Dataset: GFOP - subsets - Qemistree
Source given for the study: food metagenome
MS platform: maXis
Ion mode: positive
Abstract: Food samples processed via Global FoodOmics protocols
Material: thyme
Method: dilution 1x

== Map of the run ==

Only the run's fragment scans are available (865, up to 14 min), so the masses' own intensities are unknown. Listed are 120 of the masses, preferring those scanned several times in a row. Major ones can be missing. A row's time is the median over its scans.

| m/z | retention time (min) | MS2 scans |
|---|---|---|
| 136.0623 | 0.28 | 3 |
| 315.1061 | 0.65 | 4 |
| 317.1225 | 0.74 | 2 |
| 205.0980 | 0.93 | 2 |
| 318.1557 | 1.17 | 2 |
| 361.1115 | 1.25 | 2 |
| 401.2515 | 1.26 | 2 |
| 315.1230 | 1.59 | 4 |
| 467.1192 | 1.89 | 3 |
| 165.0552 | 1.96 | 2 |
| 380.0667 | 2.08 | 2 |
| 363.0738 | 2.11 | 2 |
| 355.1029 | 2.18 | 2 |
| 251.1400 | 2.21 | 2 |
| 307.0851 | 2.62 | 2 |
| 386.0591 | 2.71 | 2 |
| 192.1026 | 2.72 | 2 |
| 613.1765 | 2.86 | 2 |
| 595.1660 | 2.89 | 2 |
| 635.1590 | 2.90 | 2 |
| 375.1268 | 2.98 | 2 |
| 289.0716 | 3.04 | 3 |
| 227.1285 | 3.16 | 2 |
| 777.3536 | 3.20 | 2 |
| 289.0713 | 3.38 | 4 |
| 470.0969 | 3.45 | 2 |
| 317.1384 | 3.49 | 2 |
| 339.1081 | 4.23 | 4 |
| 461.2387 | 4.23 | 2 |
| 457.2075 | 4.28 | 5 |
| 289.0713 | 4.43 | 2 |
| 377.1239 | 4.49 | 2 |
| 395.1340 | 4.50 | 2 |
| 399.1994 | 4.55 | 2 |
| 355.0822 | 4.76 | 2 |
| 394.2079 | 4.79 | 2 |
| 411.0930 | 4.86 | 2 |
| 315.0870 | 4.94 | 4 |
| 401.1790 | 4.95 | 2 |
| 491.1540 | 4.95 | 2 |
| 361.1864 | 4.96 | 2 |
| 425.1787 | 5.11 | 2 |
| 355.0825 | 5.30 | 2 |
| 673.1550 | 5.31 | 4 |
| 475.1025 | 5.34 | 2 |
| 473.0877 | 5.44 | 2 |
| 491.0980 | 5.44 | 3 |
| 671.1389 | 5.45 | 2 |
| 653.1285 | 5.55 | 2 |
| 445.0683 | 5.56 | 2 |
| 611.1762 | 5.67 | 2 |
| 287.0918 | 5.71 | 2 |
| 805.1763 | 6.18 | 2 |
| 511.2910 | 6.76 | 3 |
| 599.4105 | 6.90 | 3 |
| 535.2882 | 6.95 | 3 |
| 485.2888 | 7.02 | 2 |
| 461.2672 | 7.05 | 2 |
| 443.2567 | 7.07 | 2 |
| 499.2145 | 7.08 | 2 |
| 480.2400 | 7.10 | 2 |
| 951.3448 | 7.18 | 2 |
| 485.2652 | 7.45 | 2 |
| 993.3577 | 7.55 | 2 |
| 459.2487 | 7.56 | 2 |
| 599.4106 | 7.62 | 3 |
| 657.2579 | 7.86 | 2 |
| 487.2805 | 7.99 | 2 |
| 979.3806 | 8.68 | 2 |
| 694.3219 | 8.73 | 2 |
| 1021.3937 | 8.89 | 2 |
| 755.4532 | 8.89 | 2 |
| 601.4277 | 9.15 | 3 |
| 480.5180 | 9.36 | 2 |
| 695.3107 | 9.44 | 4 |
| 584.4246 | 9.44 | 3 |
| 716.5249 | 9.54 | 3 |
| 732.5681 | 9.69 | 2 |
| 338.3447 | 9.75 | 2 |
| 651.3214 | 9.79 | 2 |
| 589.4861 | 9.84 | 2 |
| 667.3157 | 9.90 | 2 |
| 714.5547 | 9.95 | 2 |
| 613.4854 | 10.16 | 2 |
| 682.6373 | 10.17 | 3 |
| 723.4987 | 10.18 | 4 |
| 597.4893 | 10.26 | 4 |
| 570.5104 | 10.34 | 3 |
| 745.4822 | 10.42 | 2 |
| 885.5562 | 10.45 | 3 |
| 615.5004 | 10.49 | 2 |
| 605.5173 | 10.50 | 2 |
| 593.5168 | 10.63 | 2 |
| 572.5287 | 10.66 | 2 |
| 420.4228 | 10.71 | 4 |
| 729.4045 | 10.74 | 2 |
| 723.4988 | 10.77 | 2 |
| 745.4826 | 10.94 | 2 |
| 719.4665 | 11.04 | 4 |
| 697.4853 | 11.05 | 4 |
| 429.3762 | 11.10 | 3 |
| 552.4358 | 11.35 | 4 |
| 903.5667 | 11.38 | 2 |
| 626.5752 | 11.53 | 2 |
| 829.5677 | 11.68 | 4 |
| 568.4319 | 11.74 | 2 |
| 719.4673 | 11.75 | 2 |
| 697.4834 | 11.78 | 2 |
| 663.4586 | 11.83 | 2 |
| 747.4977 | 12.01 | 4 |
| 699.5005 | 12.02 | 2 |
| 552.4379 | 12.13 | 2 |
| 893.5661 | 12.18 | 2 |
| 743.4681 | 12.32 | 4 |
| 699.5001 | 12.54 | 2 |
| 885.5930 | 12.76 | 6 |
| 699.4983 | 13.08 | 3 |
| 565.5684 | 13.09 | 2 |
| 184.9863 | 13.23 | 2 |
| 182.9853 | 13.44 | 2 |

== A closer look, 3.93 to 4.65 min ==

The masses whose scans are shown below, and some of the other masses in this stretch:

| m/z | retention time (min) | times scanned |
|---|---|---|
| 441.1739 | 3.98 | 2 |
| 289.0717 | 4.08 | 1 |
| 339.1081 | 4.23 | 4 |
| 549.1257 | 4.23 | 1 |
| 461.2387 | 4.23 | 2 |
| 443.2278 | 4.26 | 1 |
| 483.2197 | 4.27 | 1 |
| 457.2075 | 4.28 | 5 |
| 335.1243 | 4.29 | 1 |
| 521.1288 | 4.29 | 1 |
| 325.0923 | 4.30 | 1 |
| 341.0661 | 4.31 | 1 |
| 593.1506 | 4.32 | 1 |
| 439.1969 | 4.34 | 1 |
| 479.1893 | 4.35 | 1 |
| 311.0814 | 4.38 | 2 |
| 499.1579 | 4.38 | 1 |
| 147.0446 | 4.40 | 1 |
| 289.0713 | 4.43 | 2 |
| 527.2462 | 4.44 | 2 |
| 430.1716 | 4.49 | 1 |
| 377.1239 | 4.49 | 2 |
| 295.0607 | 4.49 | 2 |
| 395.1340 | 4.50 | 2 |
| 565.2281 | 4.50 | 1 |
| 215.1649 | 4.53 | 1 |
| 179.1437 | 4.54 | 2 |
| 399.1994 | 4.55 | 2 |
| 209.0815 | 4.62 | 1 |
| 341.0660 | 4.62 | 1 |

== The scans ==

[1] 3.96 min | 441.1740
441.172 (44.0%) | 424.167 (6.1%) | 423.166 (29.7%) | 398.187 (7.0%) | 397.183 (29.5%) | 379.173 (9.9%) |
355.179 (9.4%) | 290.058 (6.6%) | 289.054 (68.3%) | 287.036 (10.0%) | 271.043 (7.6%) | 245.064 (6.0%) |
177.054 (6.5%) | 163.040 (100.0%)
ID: Ion C19H30NaO10+, likely [M+Na]+ of C19H30O10; structure open.
Ranked candidates for C19H30O10 [M+Na]+:
17% CC(C)C1=CC(OC2OC(COC(=O)CC(=O)O)C(O)C(O)C2O)C(C)(O)CC1
5% C=CC(C)(O)CCC=C(C)COC1OC(COC(=O)CC(=O)O)C(O)C(O)C1O (in silico)
78% other
Peaks:
m/z 163.040 C9H7O3+
m/z 177.054 C8H10NaO3+
m/z 245.064 C8H14NaO7+
m/z 271.043 C9H12NaO8+
m/z 289.054 C9H14NaO9+
m/z 355.179 C18H27O7+
m/z 379.173 C18H28NaO7+
m/z 397.183 C18H30NaO8+
m/z 423.166 C19H28NaO9+
m/z 441.172 C19H30NaO10+ (precursor)

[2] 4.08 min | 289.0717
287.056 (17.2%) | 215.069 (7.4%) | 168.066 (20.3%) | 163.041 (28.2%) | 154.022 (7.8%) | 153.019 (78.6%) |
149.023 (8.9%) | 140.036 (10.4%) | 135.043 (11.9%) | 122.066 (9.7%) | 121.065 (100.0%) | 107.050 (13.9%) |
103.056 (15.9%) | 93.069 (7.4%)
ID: Ion C15H13O6+, likely [M+H]+ of C15H12O6; structure open.
Peaks:
m/z 103.056 C8H7+
m/z 107.050 C7H7O+
m/z 121.065 C8H9O+
m/z 153.019 C7H5O4+

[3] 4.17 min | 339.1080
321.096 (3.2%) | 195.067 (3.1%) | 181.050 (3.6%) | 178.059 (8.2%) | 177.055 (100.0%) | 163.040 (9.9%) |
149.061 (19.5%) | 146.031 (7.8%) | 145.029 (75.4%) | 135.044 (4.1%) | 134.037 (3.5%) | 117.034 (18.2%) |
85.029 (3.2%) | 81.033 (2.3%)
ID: Tentatively HY-N2723, COc1cc(C=CC(=O)OCC2OC(O)C(O)C(O)C2O)ccc1O or a related isomer (C16H20O9, [M+H-H2O]+).
Ranked candidates for C16H20O9 [M+H-H2O]+:
19% HY-N2723, COc1cc(C=CC(=O)OCC2OC(O)C(O)C(O)C2O)ccc1O
14% Feruloyl Hexoside, COc1cc(C=CC(=O)OC2OC(CO)C(O)C(O)C2O)ccc1O
67% other
Peaks:
m/z 117.034 C8H5O+
m/z 135.044 C8H7O2+
m/z 145.029 C9H5O2+
m/z 149.061 C9H9O2+
m/z 163.040 C9H7O3+
m/z 177.055 C10H9O3+

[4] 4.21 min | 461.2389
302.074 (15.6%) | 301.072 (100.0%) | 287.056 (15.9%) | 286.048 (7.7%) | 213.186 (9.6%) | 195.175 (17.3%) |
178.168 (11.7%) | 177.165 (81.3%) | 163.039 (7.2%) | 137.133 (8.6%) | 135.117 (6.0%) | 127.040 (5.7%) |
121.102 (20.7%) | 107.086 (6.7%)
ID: Ion C22H37O10+, likely [M+H]+ of C22H36O10; structure open. Much of the strong signal is not assigned to this ion.

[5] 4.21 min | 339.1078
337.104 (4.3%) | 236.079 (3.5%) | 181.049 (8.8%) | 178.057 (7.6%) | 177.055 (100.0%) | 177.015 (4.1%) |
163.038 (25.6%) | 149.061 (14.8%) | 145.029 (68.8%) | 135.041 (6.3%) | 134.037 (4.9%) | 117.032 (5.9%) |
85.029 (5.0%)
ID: Composition C16H19O8+; not identified further.
Peaks:
m/z 85.029 C4H5O2+
m/z 145.029 C9H5O2+
m/z 149.061 C9H9O2+
m/z 177.055 C10H9O3+

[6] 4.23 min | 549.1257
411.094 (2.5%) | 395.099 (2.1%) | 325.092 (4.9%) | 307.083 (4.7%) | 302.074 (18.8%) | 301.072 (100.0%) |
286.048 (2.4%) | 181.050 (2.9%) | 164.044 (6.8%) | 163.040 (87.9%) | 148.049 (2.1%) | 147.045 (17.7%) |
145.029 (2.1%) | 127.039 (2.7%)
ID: [M+H]+ of C25H24O14; probably Chrysoeriol 7-O-(6''-malonyl-glucoside), COc1cc(-c2cc(=O)c3c(O)cc(OC4OC(COC(=O)CC(=O)O)C(O)C(O)C4O)cc3o2)ccc1O or a near isomer.
Ranked candidates for C25H24O14 [M+H]+:
7% Chrysoeriol 7-O-(6''-malonyl-glucoside), COc1cc(-c2cc(=O)c3c(O)cc(OC4OC(COC(=O)CC(=O)O)C(O)C(O)C4O)cc3o2)ccc1O
6% COc1c(OC2OC(COC(=O)CC(=O)O)C(O)C(O)C2O)cc2oc(-c3ccc(O)cc3)cc(=O)c2c1O
3% COc1c(OC2OC(COC(=O)CC(=O)O)C(O)C(O)C2O)cc2occ(-c3ccc(O)cc3)c(=O)c2c1O
84% other
Peaks:
m/z 147.045 C9H7O2+
m/z 163.040 C9H7O3+
m/z 301.072 C16H13O6+
m/z 307.083 C15H15O7+
m/z 325.092 C15H17O8+

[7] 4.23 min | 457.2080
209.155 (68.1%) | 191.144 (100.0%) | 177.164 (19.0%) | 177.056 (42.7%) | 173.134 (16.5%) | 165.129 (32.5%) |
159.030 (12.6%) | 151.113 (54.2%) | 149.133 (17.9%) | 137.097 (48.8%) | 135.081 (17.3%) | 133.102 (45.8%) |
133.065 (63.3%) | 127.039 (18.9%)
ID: Composition C22H33O10+; not identified further. Likely class: Fatty Acyls.
Peaks:
m/z 127.039 C6H7O3+
m/z 133.065 C9H9O+
m/z 133.102 C10H13+
m/z 135.081 C9H11O+
m/z 137.097 C9H13O+
m/z 149.133 C11H17+
m/z 151.113 C10H15O+
m/z 159.030 C6H7O5+
m/z 165.129 C11H17O+
m/z 173.134 C13H17+
m/z 177.056 C10H9O3+
m/z 177.164 C13H21+
m/z 191.144 C13H19O+
m/z 209.155 C13H21O2+

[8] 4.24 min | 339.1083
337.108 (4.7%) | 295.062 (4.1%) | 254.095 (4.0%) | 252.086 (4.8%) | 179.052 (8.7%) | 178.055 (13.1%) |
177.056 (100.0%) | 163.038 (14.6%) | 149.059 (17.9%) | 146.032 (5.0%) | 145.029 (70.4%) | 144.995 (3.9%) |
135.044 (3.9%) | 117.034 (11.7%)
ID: Composition C16H19O8+; not identified further.
Peaks:
m/z 117.034 C8H5O+
m/z 145.029 C9H5O2+
m/z 177.056 C10H9O3+

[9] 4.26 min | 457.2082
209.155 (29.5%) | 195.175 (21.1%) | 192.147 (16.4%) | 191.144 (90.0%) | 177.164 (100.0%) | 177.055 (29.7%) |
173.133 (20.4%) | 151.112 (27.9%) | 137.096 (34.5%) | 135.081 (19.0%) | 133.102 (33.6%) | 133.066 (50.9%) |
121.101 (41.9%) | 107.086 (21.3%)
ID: Ion C22H33O10+, likely [M+H]+ of C22H32O10; structure open.
Ranked candidates for C22H32O10 [M+H]+:
17% CC1=CC(=O)CC(C)(C)C1C=CC(C)OC1OC(COC(=O)CC(=O)O)C(O)C(O)C1O (in silico)
83% other
Peaks:
m/z 107.086 C8H11+
m/z 121.101 C9H13+
m/z 133.066 C9H9O+
m/z 133.102 C10H13+
m/z 135.081 C9H11O+
m/z 137.096 C9H13O+
m/z 151.112 C10H15O+
m/z 173.133 C13H17+
m/z 177.055 C10H9O3+
m/z 177.164 C13H21+
m/z 191.144 C13H19O+
m/z 195.175 C13H23O+
m/z 209.155 C13H21O2+

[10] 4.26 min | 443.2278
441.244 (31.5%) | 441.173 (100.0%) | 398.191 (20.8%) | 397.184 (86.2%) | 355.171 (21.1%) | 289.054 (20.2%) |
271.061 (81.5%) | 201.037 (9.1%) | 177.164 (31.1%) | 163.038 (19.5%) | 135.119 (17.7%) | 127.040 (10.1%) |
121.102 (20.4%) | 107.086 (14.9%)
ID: Best ion formula, uncertain: C22H35O9+. This scan alone may not settle the call. Much of the strong signal is not assigned to this ion.

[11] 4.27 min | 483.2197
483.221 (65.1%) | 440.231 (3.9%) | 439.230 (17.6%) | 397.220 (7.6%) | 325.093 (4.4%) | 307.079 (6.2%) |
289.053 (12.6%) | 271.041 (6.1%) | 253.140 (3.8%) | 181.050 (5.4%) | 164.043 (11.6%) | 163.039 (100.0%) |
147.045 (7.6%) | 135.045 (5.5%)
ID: Elutes with scan 4, and together they fit one molecule, C22H36O10, as [M+H]+ there and [M+Na]+ here. The ion is then C22H36NaO10+.
Peaks:
m/z 135.045 C8H7O2+
m/z 147.045 C9H7O2+
m/z 163.039 C9H7O3+
m/z 181.050 C9H9O4+
m/z 289.053 C9H14NaO9+
m/z 307.079 C13H16NaO7+
m/z 397.220 C19H34NaO7+
m/z 439.230 C21H36NaO8+
m/z 483.221 C22H36NaO10+ (precursor)

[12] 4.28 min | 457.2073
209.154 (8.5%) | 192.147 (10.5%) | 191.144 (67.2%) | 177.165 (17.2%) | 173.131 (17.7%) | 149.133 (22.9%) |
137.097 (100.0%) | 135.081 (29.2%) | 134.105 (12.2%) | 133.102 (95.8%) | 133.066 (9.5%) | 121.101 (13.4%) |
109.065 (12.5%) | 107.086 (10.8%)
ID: Composition C22H33O10+; not identified further.
Peaks:
m/z 107.086 C8H11+
m/z 109.065 C7H9O+
m/z 121.101 C9H13+
m/z 133.066 C9H9O+
m/z 133.102 C10H13+
m/z 135.081 C9H11O+
m/z 137.097 C9H13O+
m/z 149.133 C11H17+
m/z 177.165 C13H21+
m/z 191.144 C13H19O+
m/z 209.154 C13H21O2+

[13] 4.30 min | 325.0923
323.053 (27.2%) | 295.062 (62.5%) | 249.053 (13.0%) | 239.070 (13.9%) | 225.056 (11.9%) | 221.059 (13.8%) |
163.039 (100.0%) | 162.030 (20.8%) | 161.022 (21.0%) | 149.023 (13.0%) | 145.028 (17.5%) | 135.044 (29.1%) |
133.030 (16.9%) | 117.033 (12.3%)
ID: Ion C15H17O8+, likely [M+H]+ of C15H16O8; structure open.

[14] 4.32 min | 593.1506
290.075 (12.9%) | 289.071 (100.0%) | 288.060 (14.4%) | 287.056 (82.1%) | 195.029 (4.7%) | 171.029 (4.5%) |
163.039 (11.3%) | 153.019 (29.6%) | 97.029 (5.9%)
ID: Ranked ion formulas (unconfirmed): C25H30NaO15+, score 0.16.

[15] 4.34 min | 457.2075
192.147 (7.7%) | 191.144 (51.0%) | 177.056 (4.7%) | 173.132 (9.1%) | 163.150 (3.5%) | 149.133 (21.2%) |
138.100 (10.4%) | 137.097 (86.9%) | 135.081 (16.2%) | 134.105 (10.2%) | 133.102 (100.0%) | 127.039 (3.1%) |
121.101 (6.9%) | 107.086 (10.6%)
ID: Composition C22H33O10+; not identified further.
Peaks:
m/z 107.086 C8H11+
m/z 121.101 C9H13+
m/z 133.102 C10H13+
m/z 135.081 C9H11O+
m/z 137.097 C9H13O+
m/z 149.133 C11H17+
m/z 177.056 C10H9O3+
m/z 191.144 C13H19O+

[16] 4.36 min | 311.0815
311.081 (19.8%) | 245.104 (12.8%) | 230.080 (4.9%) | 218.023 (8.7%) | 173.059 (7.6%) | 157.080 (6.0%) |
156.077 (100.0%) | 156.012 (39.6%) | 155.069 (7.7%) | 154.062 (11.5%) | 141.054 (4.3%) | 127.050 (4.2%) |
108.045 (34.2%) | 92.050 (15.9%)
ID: [M+H]+ of C12H14N4O4S, probably Sulfadimethoxine, COc1cc(NS(=O)(=O)c2ccc(N)cc2)nc(OC)n1. Likely class: Benzene and substituted derivatives.
Ranked candidates for C12H14N4O4S [M+H]+:
79% Sulfadimethoxine, COc1cc(NS(=O)(=O)c2ccc(N)cc2)nc(OC)n1
9% sulphamoprine, COc1cc(OC)nc(NS(=O)(=O)c2ccc(N)cc2)n1
5% Sulfadoxine, COc1ncnc(NS(=O)(=O)c2ccc(N)cc2)c1OC
7% other
Peaks:
m/z 92.050 C6H6N+ (*c1ccc(N)cc1)
m/z 108.045 C6H6NO+
m/z 127.050 C5H7N2O2+
m/z 154.062 C6H8N3O2+ (*Nc1cc(OC)nc(OC)n1)
m/z 156.012 C6H6NO2S+ (*S(=O)(=O)c1ccc(N)cc1)
m/z 156.077 C6H10N3O2+ (*Nc1cc(OC)nc(OC)n1)
m/z 218.023 C6H8N3O4S+ (*S(=O)(=O)Nc1cc(OC)nc(OC)n1)
m/z 245.104 C12H13N4O2+
m/z 311.081 C12H15N4O4S+ (precursor)

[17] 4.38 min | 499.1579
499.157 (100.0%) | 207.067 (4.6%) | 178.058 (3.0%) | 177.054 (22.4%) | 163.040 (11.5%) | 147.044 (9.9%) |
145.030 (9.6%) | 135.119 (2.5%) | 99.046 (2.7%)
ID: Best ion formula, uncertain: C24H28NaO10+. This ion alone may not settle the call.

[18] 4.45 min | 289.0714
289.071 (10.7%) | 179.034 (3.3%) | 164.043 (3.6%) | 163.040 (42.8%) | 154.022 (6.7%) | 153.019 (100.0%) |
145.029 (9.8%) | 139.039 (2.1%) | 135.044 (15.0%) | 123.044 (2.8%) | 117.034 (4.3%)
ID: Eriodictyol, C15H12O6, [M+H]+, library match (level 2). SMILES Oc1cc(O)c2c(c1)OC(c1ccc(O)c(O)c1)CC2=O Ambiguous: O=C1c2cc(O)cc(O)c2OCC1c1ccc(O)c(O)c1 fits too.
Peaks:
m/z 117.034 C8H5O+
m/z 123.044 C7H7O2+
m/z 135.044 C8H7O2+
m/z 139.039 C7H7O3+
m/z 145.029 C9H5O2+
m/z 153.019 C7H5O4+
m/z 163.040 C9H7O3+
m/z 179.034 C9H7O4+
m/z 289.071 C15H13O6+ (precursor)

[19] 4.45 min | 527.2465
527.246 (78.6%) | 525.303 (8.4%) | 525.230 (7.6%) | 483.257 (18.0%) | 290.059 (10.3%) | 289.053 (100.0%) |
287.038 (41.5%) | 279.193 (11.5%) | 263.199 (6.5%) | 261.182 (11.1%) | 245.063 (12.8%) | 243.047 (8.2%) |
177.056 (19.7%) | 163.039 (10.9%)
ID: Ion C24H40NaO11+, likely [M+Na]+ of C24H40O11; structure open.
Peaks:
m/z 177.056 C10H9O3+
m/z 261.182 C15H26NaO2+
m/z 263.199 C15H28NaO2+
m/z 279.193 C15H28NaO3+
m/z 287.038 C9H12NaO9+
m/z 289.053 C9H14NaO9+
m/z 483.257 C23H40NaO9+
m/z 527.246 C24H40NaO11+ (precursor)

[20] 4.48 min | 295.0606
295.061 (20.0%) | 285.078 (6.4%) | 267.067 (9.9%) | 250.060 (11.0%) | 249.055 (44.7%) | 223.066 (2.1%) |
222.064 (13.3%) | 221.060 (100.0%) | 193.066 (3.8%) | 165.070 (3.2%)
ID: Composition C17H11O5+; not identified further.
Peaks:
m/z 221.060 C15H9O2+
m/z 249.055 C16H9O3+
m/z 267.067 C16H11O4+
m/z 295.061 C17H11O5+ (precursor)

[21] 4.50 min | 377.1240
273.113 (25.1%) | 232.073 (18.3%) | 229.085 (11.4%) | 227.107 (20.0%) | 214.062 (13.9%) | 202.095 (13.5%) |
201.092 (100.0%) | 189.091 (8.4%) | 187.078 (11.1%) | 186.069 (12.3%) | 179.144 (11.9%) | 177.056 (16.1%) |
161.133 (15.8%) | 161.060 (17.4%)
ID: Ion C19H21O8+, likely [M+H]+ of C19H20O8; structure open.
Peaks:
m/z 161.060 C10H9O2+
m/z 161.133 C12H17+
m/z 177.056 C10H9O3+
m/z 186.069 C12H10O2+•
m/z 189.091 C12H13O2+
m/z 201.092 C13H13O2+
m/z 214.062 C13H10O3+•
m/z 227.107 C15H15O2+
m/z 232.073 C13H12O4+•
m/z 273.113 C16H17O4+

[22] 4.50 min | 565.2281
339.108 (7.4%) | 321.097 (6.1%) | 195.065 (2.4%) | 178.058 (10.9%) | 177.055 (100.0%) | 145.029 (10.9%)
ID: Ion C28H37O12+, likely [M+H]+ of C28H36O12; structure open.
Ranked candidates for C28H36O12 [M+H]+:
48% COc1cc(C=CC(=O)OCC2OC(OCCC=CCC3C(=O)CCC3CC(=O)O)C(O)C(O)C2O)ccc1O
52% other
Peaks:
m/z 145.029 C9H5O2+
m/z 177.055 C10H9O3+
m/z 321.097 C16H17O7+
m/z 339.108 C16H19O8+

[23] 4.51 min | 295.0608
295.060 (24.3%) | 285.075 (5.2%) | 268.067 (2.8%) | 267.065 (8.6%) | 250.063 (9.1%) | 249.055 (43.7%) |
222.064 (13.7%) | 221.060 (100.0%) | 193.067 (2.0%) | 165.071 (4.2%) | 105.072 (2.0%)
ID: [M+H-H2O]+ of C17H12O6; best candidate, uncertain: O=C(O)c1cc(-c2ccc(O)c(O)c2)c2cc(O)c(O)cc2c1.
Ranked candidates for C17H12O6 [M+H-H2O]+:
50% O=C(O)c1cc(-c2ccc(O)c(O)c2)c2cc(O)c(O)cc2c1
7% O=CC1Cc2c(c3cc(O)c(O)cc3c3cc(O)c(O)cc23)O1
6% O=Cc1cc(-c2ccc(O)c(O)c2)c2cc(O)c(O)cc2c1O
37% other
Peaks:
m/z 165.071 C13H9+
m/z 221.060 C15H9O2+
m/z 249.055 C16H9O3+
m/z 267.065 C16H11O4+
m/z 295.060 C17H11O5+ (precursor)

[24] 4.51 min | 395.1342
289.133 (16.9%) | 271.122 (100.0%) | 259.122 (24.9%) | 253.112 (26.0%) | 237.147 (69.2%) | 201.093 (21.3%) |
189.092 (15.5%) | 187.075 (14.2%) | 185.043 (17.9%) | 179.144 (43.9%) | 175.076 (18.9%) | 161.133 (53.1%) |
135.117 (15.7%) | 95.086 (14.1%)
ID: Composition C19H23O9+; not identified further. This scan alone may not settle the call.

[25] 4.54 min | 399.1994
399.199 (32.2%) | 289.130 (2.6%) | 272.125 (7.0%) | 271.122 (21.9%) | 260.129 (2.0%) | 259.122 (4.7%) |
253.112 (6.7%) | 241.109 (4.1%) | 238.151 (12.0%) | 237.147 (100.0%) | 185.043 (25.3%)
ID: Ion C18H32NaO8+, likely [M+Na]+ of C18H32O8; structure open.
Peaks:
m/z 185.043 C6H10NaO5+
m/z 237.147 C12H22NaO3+
m/z 241.109 C12H17O5+
m/z 399.199 C18H32NaO8+ (precursor)

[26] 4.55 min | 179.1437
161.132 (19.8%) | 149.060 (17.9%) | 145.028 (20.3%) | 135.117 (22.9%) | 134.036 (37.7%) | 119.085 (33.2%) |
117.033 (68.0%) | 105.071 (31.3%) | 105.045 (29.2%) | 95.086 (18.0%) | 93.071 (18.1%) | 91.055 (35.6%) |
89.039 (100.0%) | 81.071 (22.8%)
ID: Composition C12H19O+; not identified further.
Ranked candidates for C12H18O [M+H]+:
15% 7-Methyl-octahydro-1,4-methano-naphthalen-6-one, CC1CC2C3CCC(C3)C2CC1=O
7% 3,8-dimethyl-2,3,3a,4,6,7-hexahydro-1H-azulen-5-one, CC1=C2CCC(C)C2CC(=O)CC1
6% 6-pentylbicyclo[3.2.0]hept-6-en-2-one, CCCCCC1=CC2C(=O)CCC12
72% other
Peaks:
m/z 81.071 C6H9+
m/z 89.039 C7H5+
m/z 91.055 C7H7+
m/z 93.071 C7H9+
m/z 95.086 C7H11+
m/z 105.071 C8H9+
m/z 135.117 C10H15+

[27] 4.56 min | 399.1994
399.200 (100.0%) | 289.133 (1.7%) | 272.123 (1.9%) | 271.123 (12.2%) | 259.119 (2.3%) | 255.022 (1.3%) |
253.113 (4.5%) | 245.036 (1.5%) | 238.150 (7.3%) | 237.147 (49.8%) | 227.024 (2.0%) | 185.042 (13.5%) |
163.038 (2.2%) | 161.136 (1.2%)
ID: Ion C18H32NaO8+, likely [M+Na]+ of C18H32O8; structure open. Likely class: Fatty Acyls.
Peaks:
m/z 185.042 C6H10NaO5+
m/z 237.147 C12H22NaO3+
m/z 259.119 C12H19O6+
m/z 399.200 C18H32NaO8+ (precursor)

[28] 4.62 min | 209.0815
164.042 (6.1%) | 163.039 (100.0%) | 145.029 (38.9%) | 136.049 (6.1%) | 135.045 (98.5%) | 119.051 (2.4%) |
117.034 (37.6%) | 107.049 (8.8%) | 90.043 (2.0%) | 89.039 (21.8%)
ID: Formula C11H12O4, ion [M+H]+. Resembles Ethyl caffeate (CCOC(=O)C=Cc1ccc(O)c(O)c1) but not peak for peak; possibly an isomer.
Peaks:
m/z 89.039 C7H5+
m/z 107.049 C7H7O+
m/z 117.034 C8H5O+
m/z 135.045 C8H7O2+
m/z 145.029 C9H5O2+
m/z 163.039 C9H7O3+

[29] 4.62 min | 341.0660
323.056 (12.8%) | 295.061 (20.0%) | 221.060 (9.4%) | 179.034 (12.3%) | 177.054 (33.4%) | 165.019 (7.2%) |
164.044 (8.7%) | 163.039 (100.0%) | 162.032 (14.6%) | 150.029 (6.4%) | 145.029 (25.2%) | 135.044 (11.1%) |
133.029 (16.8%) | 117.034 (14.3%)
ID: Ion C18H13O7+, likely [M+H]+ of C18H12O7; structure open.
Peaks:
m/z 117.034 C8H5O+
m/z 133.029 C8H5O2+
m/z 135.044 C8H7O2+
m/z 145.029 C9H5O2+
m/z 162.032 C9H6O3+•
m/z 163.039 C9H7O3+
m/z 165.019 C8H5O4+
m/z 177.054 C10H9O3+
m/z 179.034 C9H7O4+
m/z 221.060 C15H9O2+
m/z 295.061 C17H11O5+
m/z 323.056 C18H11O6+

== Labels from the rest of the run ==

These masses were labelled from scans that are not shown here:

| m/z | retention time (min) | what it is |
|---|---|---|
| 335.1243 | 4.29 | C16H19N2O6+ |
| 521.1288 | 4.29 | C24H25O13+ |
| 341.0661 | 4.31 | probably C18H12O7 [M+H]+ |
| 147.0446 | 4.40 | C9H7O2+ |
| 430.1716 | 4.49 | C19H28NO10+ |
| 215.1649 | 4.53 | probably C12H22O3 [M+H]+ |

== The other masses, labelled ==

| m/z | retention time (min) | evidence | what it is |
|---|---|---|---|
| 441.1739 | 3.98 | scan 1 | probably C19H30O10 [M+Na]+ |
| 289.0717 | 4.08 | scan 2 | probably C15H12O6 [M+H]+ |
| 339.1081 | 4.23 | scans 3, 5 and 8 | tentatively HY-N2723 or an isomer, C16H20O9 [M+H-H2O]+ |
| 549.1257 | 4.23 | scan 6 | likely Chrysoeriol 7-O-(6''-malonyl-glucoside) or an isomer, C25H24O14 [M+H]+ |
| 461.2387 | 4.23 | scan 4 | probably C22H36O10 [M+H]+ (the spectrum may be mixed) |
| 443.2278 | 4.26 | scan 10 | tentatively C22H35O9+ (the spectrum may be mixed) |
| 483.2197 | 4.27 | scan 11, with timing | probably [M+Na]+ of the molecule that gives 461.2387 (C22H36O10) |
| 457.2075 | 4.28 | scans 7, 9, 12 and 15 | probably C22H32O10 [M+H]+ |
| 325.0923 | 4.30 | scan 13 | probably C15H16O8 [M+H]+ |
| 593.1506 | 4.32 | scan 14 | unknown |
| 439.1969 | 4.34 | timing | probably [M+H-H2O]+ of the molecule that gives 457.2075 (C22H32O10) |
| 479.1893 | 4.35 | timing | probably [M+Na]+ of the molecule that gives 457.2075 (C22H32O10) |
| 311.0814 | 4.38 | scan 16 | likely Sulfadimethoxine, C12H14N4O4S [M+H]+, often an added standard |
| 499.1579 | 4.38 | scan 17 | tentatively C24H28NaO10+ |
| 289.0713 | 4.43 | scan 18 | putatively Eriodictyol or an isomer, C15H12O6 [M+H]+ |
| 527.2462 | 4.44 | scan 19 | probably C24H40O11 [M+Na]+ |
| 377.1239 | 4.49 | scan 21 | probably C19H20O8 [M+H]+ |
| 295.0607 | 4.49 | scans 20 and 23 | tentatively O=C(O)c1cc(-c2ccc(O)c(O)c2)c2cc(O)c(O)cc2c1, C17H12O6 [M+H-H2O]+ |
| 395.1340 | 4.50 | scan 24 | probably C19H23O9+ |
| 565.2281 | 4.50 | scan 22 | probably C28H36O12 [M+H]+ |
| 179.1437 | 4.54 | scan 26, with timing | probably [M+H-2H2O]+ of the molecule that gives 215.1649 (C12H22O3) |
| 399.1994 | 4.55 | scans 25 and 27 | probably C18H32O8 [M+Na]+ |
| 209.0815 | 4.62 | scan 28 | tentatively Ethyl caffeate or an isomer, C11H12O4 [M+H]+ |
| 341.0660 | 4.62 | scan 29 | probably C18H12O7 [M+H]+ |

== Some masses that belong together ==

- At 4.23 min, 2 masses probably come from one molecule, C22H36O10: 461.2387 [M+H]+ and 483.2197 [M+Na]+.
- At 4.28 min, 3 masses probably come from one molecule, C22H32O10: 457.2075 [M+H]+, 479.1893 [M+Na]+ and 439.1969 [M+H-H2O]+.
- At 4.53 min, 2 masses probably come from one molecule, C12H22O3: 215.1649 [M+H]+ and 179.1437 [M+H-2H2O]+.